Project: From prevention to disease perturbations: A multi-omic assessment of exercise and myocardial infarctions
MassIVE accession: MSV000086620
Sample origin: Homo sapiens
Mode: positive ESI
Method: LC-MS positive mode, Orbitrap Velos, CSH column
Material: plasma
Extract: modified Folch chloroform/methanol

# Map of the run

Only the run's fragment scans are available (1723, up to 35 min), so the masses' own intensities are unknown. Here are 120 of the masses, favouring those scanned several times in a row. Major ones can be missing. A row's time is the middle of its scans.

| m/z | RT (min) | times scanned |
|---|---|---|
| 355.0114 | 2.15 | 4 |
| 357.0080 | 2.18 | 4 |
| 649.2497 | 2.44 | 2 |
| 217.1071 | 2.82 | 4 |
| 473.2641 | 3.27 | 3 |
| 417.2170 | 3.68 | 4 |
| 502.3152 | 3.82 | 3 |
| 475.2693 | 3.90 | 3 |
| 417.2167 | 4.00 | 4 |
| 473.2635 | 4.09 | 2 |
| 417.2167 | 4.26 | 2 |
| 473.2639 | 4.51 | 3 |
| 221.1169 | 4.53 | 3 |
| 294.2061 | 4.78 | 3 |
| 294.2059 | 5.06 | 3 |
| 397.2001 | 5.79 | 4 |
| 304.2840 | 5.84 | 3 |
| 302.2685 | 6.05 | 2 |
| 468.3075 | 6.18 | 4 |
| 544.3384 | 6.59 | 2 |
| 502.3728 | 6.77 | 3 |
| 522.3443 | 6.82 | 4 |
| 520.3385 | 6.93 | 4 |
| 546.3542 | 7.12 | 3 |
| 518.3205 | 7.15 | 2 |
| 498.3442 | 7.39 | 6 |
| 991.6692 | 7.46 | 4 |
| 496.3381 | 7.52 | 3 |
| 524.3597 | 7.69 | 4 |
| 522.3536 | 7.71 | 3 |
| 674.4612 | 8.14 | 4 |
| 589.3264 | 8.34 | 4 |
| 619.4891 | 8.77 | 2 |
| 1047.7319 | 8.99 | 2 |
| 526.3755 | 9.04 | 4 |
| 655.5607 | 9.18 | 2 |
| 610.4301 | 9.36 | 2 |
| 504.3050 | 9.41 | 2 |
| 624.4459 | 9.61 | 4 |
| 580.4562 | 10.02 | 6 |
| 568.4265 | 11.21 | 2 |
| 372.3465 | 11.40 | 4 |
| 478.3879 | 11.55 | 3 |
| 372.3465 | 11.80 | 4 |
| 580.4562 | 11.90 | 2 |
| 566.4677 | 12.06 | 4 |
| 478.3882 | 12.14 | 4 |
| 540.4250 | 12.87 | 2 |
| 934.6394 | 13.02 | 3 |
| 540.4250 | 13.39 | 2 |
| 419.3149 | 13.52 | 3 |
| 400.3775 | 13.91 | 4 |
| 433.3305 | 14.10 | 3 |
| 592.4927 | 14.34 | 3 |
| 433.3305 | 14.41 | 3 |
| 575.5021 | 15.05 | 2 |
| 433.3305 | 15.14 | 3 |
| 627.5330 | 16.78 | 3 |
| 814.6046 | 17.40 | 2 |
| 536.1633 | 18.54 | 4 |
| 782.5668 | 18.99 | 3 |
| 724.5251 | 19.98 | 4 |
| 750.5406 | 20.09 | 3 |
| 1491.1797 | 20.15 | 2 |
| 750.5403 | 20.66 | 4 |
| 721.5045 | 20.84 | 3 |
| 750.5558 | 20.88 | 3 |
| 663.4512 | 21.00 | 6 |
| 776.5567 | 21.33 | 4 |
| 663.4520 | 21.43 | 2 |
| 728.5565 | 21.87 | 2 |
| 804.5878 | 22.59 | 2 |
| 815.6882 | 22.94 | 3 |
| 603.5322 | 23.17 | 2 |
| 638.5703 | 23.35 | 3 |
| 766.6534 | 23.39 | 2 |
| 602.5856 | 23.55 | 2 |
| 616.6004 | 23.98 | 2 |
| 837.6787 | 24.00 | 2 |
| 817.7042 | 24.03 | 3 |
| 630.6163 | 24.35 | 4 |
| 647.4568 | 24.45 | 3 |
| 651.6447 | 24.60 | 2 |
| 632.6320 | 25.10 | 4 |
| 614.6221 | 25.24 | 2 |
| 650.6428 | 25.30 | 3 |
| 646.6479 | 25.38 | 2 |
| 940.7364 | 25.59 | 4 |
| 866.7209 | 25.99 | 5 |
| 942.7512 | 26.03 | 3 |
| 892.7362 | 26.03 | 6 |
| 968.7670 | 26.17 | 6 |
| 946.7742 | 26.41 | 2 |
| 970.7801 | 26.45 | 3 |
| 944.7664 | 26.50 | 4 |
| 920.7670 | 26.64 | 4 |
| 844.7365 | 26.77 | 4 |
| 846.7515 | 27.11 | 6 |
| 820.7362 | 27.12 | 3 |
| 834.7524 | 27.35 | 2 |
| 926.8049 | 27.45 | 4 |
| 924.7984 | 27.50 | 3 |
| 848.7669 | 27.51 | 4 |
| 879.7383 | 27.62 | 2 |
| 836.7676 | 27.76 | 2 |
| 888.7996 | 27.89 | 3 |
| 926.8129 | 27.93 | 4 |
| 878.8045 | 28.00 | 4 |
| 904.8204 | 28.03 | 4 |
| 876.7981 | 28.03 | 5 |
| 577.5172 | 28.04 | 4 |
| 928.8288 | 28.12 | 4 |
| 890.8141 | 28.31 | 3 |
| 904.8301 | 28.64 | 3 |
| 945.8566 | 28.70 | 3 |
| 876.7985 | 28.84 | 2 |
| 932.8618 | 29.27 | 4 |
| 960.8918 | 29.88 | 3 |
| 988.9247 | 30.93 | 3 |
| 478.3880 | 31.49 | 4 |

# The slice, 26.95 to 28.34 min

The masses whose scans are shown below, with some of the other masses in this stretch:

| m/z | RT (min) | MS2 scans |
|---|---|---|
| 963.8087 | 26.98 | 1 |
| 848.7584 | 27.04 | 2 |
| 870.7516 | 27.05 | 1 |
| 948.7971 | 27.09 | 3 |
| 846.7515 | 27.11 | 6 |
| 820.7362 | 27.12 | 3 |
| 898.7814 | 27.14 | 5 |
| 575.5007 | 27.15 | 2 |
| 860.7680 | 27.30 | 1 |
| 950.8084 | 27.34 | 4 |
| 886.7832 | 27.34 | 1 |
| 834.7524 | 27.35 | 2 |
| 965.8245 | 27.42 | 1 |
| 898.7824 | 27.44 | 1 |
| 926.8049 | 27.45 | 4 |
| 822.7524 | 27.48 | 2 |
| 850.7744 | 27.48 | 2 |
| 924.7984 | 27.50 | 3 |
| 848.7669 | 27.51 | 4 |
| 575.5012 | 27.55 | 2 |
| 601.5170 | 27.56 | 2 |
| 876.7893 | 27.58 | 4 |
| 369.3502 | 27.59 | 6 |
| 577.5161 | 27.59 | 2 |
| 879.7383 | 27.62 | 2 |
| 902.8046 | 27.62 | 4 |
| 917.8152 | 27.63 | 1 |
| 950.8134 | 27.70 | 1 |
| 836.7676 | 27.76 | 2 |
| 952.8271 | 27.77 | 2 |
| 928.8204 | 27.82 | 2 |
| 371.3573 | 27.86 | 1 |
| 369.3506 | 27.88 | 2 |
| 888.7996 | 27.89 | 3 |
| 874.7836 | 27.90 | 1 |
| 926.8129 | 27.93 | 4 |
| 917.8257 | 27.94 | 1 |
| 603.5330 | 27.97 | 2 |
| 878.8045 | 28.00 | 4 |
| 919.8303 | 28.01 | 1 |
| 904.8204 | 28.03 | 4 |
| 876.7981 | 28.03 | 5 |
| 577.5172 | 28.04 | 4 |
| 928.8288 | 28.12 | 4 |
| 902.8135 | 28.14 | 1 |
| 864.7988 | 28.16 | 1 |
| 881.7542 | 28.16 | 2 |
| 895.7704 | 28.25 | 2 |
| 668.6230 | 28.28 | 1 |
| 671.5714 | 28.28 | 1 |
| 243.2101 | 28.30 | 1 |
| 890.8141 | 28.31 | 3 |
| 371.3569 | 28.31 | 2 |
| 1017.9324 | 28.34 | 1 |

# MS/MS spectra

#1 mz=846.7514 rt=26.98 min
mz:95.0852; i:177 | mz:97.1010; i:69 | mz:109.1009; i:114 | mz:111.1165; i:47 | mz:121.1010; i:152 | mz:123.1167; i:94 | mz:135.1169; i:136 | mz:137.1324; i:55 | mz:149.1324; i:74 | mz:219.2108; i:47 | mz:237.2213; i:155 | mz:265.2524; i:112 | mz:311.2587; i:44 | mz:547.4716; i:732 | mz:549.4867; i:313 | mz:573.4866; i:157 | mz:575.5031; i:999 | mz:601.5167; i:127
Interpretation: Assigned ions: 575.5031 C37H67O4+, 573.4866 C37H65O4+, 549.4867 C35H65O4+, 547.4716 C35H63O4+, 237.2213 C16H29O+, 95.0852 C7H11+. Lipid: TG 50:3 (C53H96O6, [M+NH4]+).

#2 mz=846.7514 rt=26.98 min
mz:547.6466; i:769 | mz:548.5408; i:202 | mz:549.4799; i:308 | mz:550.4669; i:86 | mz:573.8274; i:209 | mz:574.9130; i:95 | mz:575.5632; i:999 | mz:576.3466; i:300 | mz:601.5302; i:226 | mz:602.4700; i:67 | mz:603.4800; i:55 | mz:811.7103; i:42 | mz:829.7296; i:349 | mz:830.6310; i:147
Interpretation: Peaks explained: 829.7296 C53H97O6+, 548.5408 C36H70NO2+. Best ion formula, uncertain: C53H100NO6+.

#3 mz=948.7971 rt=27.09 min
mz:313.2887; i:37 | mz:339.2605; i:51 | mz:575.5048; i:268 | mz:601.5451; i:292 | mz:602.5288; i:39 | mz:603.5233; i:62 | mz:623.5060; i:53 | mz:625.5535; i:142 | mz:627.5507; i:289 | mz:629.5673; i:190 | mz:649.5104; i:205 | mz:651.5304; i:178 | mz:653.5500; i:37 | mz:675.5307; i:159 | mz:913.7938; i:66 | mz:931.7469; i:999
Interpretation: Peaks explained: 627.5507 C45H71O+, 575.5048 C37H67O4+. [M+NH4]+ of TG 58:8, C61H102O6 (rule-based lipid annotation).

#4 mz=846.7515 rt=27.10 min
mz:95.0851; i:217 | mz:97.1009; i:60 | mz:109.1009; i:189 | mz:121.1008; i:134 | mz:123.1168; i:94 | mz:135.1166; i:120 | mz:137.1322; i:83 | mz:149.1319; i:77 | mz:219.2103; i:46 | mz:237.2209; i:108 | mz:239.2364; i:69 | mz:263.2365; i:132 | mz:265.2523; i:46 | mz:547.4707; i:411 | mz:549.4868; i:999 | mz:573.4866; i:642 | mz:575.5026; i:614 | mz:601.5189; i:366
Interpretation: Peaks explained: 601.5189 C39H69O4+, 575.5026 C37H67O4+, 573.4866 C37H65O4+, 549.4868 C35H65O4+, 547.4707 C35H63O4+, 95.0851 C7H11+. Lipid: TG 50:3 (C53H96O6, [M+NH4]+).

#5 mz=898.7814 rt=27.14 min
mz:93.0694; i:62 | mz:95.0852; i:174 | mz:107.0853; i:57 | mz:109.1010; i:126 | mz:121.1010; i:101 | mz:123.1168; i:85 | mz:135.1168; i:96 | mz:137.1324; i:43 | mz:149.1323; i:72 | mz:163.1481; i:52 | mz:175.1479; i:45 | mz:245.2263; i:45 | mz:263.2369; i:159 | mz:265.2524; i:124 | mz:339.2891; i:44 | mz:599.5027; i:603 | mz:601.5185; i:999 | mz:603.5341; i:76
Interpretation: Fragment formulas: 601.5185 C39H69O4+, 599.5027 C39H67O4+, 263.2369 C18H31O+, 95.0852 C7H11+. [M+NH4]+ of TG 54:5, C57H100O6 (rule-based lipid annotation). Only the total of carbons and double bonds is known.

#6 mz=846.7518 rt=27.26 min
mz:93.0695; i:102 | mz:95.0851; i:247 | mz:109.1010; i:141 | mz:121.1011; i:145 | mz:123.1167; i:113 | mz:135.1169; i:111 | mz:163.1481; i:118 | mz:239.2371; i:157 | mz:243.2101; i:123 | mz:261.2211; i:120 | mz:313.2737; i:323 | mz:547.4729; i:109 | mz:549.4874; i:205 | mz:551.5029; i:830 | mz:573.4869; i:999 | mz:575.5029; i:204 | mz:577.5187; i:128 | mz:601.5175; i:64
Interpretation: Peaks explained: 573.4869 C37H65O4+, 551.5029 C35H67O4+, 313.2737 C19H37O3+. Level 3: TG 50:3 | C53H96O6 | [M+NH4]+. Only the total of carbons and double bonds is known.

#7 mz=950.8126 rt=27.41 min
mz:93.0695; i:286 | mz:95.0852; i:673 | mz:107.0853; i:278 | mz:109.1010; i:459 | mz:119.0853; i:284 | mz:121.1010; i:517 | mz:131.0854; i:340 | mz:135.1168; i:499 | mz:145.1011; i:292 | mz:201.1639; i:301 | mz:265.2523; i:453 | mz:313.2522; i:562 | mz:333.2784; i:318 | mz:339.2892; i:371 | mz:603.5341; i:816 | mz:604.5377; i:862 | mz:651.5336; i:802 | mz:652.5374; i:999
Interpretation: triacylglycerol; TG 58:7; C61H104O6; [M+NH4]+.

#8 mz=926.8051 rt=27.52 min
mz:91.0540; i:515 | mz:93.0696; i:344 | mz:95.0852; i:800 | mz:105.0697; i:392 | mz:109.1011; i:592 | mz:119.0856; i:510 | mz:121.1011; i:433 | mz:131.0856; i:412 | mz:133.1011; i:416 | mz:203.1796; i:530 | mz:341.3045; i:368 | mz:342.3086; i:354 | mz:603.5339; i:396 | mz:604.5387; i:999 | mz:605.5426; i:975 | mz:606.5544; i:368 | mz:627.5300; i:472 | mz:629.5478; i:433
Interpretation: Best ion formula, uncertain: C59H106NO6+. Confidence 0.89. Class: Glycerolipids. What was isolated is the M+2 isotope of that ion.

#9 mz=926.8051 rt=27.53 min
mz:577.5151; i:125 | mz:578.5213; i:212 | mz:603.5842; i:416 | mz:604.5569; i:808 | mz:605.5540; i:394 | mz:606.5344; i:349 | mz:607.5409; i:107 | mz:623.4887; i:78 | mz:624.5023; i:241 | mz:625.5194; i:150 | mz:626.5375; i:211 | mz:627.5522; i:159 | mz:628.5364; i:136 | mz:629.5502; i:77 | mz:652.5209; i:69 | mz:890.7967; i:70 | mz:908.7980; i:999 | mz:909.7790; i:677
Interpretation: Best ion formula, uncertain: C59H106NO6+. What was isolated is the M+2 isotope of that ion. Confidence 0.86.

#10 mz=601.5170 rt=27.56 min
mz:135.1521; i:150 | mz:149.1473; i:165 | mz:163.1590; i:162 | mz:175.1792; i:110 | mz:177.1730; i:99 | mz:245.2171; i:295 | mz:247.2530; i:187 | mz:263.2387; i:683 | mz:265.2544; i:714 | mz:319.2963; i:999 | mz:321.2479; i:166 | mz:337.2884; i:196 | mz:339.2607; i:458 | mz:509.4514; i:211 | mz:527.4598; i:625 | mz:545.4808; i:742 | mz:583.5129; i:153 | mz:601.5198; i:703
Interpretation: Best ion formula, uncertain: C39H69O4+. Some main peaks are unassigned, so the spectrum may be mixed.

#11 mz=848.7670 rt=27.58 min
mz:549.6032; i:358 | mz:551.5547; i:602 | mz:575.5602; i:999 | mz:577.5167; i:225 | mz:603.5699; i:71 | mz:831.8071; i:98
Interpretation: The ion is C53H102NO6+. This scan alone may not settle the call.

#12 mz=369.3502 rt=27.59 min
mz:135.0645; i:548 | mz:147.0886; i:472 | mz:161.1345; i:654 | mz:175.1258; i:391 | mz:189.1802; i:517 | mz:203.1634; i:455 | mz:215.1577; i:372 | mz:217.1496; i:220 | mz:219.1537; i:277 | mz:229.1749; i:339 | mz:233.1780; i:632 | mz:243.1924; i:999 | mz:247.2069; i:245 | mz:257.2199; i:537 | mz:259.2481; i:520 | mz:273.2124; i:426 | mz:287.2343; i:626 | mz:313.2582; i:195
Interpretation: The ion is C27H45+. This scan alone may not settle the call. Some main peaks are unassigned, so the spectrum may be mixed.

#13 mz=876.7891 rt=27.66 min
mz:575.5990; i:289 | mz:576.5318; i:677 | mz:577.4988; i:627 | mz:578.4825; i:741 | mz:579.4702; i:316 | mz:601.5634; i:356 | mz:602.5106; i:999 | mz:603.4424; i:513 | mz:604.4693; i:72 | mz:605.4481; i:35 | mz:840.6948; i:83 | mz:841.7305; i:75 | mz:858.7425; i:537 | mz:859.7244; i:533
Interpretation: Best ion formula, uncertain: C55H104NO6+. What was isolated is the M+2 isotope of that ion.

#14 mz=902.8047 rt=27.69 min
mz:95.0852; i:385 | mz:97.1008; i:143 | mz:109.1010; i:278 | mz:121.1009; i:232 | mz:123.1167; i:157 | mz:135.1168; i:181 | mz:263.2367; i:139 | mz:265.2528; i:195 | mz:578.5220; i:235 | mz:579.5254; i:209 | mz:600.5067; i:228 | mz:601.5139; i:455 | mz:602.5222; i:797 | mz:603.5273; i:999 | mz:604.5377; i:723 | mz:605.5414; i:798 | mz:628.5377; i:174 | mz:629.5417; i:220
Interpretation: The ion is C57H106NO6+. What was isolated is the M+2 isotope of that ion.

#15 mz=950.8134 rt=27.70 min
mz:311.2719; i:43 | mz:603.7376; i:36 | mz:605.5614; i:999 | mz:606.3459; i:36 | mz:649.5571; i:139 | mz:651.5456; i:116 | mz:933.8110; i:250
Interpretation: The ion is C61H108NO6+. This scan alone may not settle the call.

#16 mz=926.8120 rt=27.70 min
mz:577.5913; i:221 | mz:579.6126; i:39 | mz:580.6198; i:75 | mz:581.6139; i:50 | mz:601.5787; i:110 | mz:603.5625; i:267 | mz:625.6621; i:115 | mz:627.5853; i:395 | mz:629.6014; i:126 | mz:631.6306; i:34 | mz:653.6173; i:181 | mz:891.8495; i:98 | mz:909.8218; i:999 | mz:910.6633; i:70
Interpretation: The ion is C59H108NO6+. This scan alone may not settle the call.

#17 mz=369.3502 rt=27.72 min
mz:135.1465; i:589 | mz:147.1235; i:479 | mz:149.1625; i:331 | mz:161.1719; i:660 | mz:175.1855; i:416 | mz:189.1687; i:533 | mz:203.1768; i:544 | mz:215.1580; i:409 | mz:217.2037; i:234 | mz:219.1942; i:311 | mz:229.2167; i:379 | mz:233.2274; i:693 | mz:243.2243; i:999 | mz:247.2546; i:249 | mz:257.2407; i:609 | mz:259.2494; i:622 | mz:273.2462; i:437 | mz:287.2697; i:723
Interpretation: Best ion formula, uncertain: C27H45+. This scan alone may not settle the call. Some main peaks are unassigned, so the spectrum may be mixed.

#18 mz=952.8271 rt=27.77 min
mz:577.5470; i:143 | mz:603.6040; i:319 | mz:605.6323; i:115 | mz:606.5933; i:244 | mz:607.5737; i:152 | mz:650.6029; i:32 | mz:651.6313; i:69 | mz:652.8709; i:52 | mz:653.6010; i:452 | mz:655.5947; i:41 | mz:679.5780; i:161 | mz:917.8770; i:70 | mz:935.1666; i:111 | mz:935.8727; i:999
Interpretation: Best ion formula, uncertain: C61H110NO6+. This scan alone may not settle the call.

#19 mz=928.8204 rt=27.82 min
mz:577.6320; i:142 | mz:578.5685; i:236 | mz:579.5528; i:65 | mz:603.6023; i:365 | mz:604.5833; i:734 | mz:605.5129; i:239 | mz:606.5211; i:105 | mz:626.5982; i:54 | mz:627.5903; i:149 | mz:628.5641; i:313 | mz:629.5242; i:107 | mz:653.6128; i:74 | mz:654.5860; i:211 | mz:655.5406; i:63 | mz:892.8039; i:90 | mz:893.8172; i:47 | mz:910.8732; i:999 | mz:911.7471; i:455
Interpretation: The ion is C59H108NO6+. What was isolated is the M+2 isotope of that ion.

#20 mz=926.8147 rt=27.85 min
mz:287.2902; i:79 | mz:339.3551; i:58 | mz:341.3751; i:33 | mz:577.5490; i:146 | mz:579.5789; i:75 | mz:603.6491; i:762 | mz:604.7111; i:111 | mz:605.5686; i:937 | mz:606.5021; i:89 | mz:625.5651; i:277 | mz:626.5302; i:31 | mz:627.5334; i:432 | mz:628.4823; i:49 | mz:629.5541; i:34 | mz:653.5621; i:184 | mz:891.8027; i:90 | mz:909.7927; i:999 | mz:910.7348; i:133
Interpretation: The ion is C59H108NO6+. This scan alone may not settle the call.

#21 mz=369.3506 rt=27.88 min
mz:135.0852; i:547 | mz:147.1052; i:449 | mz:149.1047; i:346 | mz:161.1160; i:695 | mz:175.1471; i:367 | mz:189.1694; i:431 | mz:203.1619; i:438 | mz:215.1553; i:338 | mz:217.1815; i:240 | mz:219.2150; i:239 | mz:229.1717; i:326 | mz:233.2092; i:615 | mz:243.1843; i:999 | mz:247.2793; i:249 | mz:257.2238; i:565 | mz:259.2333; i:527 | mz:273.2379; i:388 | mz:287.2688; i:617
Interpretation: Best ion formula, uncertain: C27H45+. This scan alone may not settle the call. Some main peaks are unassigned, so the spectrum may be mixed.

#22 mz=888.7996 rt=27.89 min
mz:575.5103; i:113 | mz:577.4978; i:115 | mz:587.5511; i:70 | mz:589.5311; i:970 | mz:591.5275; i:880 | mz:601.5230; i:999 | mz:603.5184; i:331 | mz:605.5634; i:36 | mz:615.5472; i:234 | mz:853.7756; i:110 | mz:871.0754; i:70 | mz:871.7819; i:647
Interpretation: The ion is C56H106NO6+.

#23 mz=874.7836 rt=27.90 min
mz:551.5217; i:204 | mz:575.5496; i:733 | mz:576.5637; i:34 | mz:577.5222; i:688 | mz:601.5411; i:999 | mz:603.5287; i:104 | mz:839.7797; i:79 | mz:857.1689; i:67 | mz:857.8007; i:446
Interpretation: Ion C55H104NO6+, likely [M+NH4]+ of C55H100O6; structure open.

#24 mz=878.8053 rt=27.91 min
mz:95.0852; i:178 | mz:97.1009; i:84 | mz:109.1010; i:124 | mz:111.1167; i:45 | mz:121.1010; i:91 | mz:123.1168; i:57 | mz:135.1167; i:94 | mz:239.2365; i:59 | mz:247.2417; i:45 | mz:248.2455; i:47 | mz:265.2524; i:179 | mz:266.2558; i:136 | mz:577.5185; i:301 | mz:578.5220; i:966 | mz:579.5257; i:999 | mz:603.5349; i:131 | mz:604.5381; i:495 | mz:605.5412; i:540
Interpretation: The ion is C55H106NO6+. What was isolated is the M+2 isotope of that ion.

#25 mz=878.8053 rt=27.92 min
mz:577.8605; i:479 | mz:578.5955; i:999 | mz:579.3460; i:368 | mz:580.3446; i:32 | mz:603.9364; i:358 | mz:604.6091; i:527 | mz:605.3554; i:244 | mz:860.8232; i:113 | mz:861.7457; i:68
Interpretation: Best ion formula, uncertain: C55H106NO6+. What was isolated is the M+2 isotope of that ion.

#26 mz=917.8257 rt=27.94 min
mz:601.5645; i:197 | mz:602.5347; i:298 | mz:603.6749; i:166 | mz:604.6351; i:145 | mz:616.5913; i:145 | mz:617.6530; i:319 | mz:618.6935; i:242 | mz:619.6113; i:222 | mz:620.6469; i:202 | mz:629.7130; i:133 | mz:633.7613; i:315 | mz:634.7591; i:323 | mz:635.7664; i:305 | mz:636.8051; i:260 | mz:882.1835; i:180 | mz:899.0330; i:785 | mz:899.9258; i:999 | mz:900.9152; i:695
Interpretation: Best ion formula, uncertain: C57H109N2O6+. This ion alone may not settle the call.

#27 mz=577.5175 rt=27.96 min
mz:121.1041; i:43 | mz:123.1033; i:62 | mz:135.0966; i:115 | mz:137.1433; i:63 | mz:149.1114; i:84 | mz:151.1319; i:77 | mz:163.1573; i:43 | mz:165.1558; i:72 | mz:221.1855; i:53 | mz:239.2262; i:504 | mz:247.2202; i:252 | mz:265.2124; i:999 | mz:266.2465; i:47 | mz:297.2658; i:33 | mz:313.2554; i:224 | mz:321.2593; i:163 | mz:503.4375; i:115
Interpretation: Best ion formula, uncertain: C37H69O4+. Some main peaks are unassigned, so the spectrum may be mixed.

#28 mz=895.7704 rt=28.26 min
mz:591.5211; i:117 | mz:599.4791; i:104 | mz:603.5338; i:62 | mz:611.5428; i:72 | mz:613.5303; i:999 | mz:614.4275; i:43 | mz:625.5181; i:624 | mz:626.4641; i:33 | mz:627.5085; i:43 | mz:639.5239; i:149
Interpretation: The ion is C56H104NaO6+. This scan alone may not settle the call.

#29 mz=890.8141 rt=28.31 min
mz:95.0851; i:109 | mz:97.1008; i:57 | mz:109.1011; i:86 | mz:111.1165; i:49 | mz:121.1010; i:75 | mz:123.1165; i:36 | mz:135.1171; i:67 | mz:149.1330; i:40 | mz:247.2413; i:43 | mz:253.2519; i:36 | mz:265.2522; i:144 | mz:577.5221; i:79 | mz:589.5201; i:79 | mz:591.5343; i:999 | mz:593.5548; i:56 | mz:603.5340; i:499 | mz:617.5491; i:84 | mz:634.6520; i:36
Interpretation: Assigned product ions: 617.5491 C40H73O4+, 603.5340 C39H71O4+, 591.5343 C38H71O4+, 265.2522 C18H33O+, 109.1011 C8H13+, 95.0851 C7H11+. Level 3: TG 53:2 | C56H104O6 | [M+NH4]+. Sum composition; the individual chains are not resolved.

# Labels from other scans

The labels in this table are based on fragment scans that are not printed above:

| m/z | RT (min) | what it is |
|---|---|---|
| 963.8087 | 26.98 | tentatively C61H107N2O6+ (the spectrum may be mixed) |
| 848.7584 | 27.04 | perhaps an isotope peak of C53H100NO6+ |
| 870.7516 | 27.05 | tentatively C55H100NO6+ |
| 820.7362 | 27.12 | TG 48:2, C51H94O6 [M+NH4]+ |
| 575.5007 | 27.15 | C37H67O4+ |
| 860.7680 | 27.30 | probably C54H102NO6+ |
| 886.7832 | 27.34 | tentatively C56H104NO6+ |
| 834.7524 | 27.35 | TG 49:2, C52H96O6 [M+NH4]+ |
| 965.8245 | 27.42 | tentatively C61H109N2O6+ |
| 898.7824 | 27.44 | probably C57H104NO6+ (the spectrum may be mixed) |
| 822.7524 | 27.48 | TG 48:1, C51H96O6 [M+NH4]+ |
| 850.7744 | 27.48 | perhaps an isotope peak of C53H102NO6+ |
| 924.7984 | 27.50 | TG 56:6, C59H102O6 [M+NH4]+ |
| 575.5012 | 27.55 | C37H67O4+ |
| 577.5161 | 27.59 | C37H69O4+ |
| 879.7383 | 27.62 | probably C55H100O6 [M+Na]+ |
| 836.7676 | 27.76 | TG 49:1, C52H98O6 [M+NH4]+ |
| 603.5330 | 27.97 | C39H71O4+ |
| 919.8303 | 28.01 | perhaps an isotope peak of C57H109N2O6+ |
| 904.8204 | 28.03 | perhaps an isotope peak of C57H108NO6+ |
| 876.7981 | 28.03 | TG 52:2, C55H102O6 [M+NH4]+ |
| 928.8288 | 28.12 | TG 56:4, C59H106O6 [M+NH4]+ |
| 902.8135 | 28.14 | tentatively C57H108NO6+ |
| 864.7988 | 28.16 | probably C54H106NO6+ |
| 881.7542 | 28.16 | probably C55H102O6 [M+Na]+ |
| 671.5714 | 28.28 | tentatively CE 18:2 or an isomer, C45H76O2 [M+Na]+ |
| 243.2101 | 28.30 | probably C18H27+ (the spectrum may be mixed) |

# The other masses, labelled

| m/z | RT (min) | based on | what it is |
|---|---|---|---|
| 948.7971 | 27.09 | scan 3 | TG 58:8, C61H102O6 [M+NH4]+ |
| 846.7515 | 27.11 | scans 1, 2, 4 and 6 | TG 50:3, C53H96O6 [M+NH4]+ |
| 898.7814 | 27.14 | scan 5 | TG 54:5, C57H100O6 [M+NH4]+ |
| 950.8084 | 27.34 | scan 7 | TG 58:7, C61H104O6 [M+NH4]+ |
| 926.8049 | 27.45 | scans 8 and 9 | perhaps an isotope peak of C59H106NO6+ |
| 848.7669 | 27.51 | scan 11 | probably C53H102NO6+ |
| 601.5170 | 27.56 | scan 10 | tentatively C39H69O4+ (the spectrum may be mixed) |
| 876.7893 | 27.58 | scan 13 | perhaps an isotope peak of C55H104NO6+ |
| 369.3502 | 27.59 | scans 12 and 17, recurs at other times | probably C27H45+ (the spectrum may be mixed) (perhaps background, or a peak's tail) |
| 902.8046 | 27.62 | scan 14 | perhaps an isotope peak of C57H106NO6+ |
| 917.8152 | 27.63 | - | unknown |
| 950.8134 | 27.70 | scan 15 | probably C61H108NO6+ |
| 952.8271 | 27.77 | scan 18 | tentatively C61H110NO6+ |
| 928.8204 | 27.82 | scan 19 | perhaps an isotope peak of C59H108NO6+ |
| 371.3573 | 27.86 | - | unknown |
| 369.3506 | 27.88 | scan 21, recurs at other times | tentatively C27H45+ (the spectrum may be mixed) (perhaps background, or a peak's tail) |
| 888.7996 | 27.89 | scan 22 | probably C56H106NO6+ |
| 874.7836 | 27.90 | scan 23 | probably C55H100O6 [M+NH4]+ |
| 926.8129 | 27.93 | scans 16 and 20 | probably C59H108NO6+ |
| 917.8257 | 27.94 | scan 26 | tentatively C57H109N2O6+ |
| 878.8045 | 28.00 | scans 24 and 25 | perhaps an isotope peak of C55H106NO6+ |
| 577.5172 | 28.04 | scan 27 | tentatively C37H69O4+ (the spectrum may be mixed) |
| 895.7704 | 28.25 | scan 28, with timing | probably [M+Na]+ of the molecule that gives 890.8141 (TG 53:2) |
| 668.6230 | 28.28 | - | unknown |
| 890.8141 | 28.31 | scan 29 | TG 53:2, C56H104O6 [M+NH4]+ |
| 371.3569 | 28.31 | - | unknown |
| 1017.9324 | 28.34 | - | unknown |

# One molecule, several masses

- At 28.31 min, 2 masses probably come from one molecule, TG 53:2 (C56H104O6): 890.8141 [M+NH4]+ and 895.7704 [M+Na]+.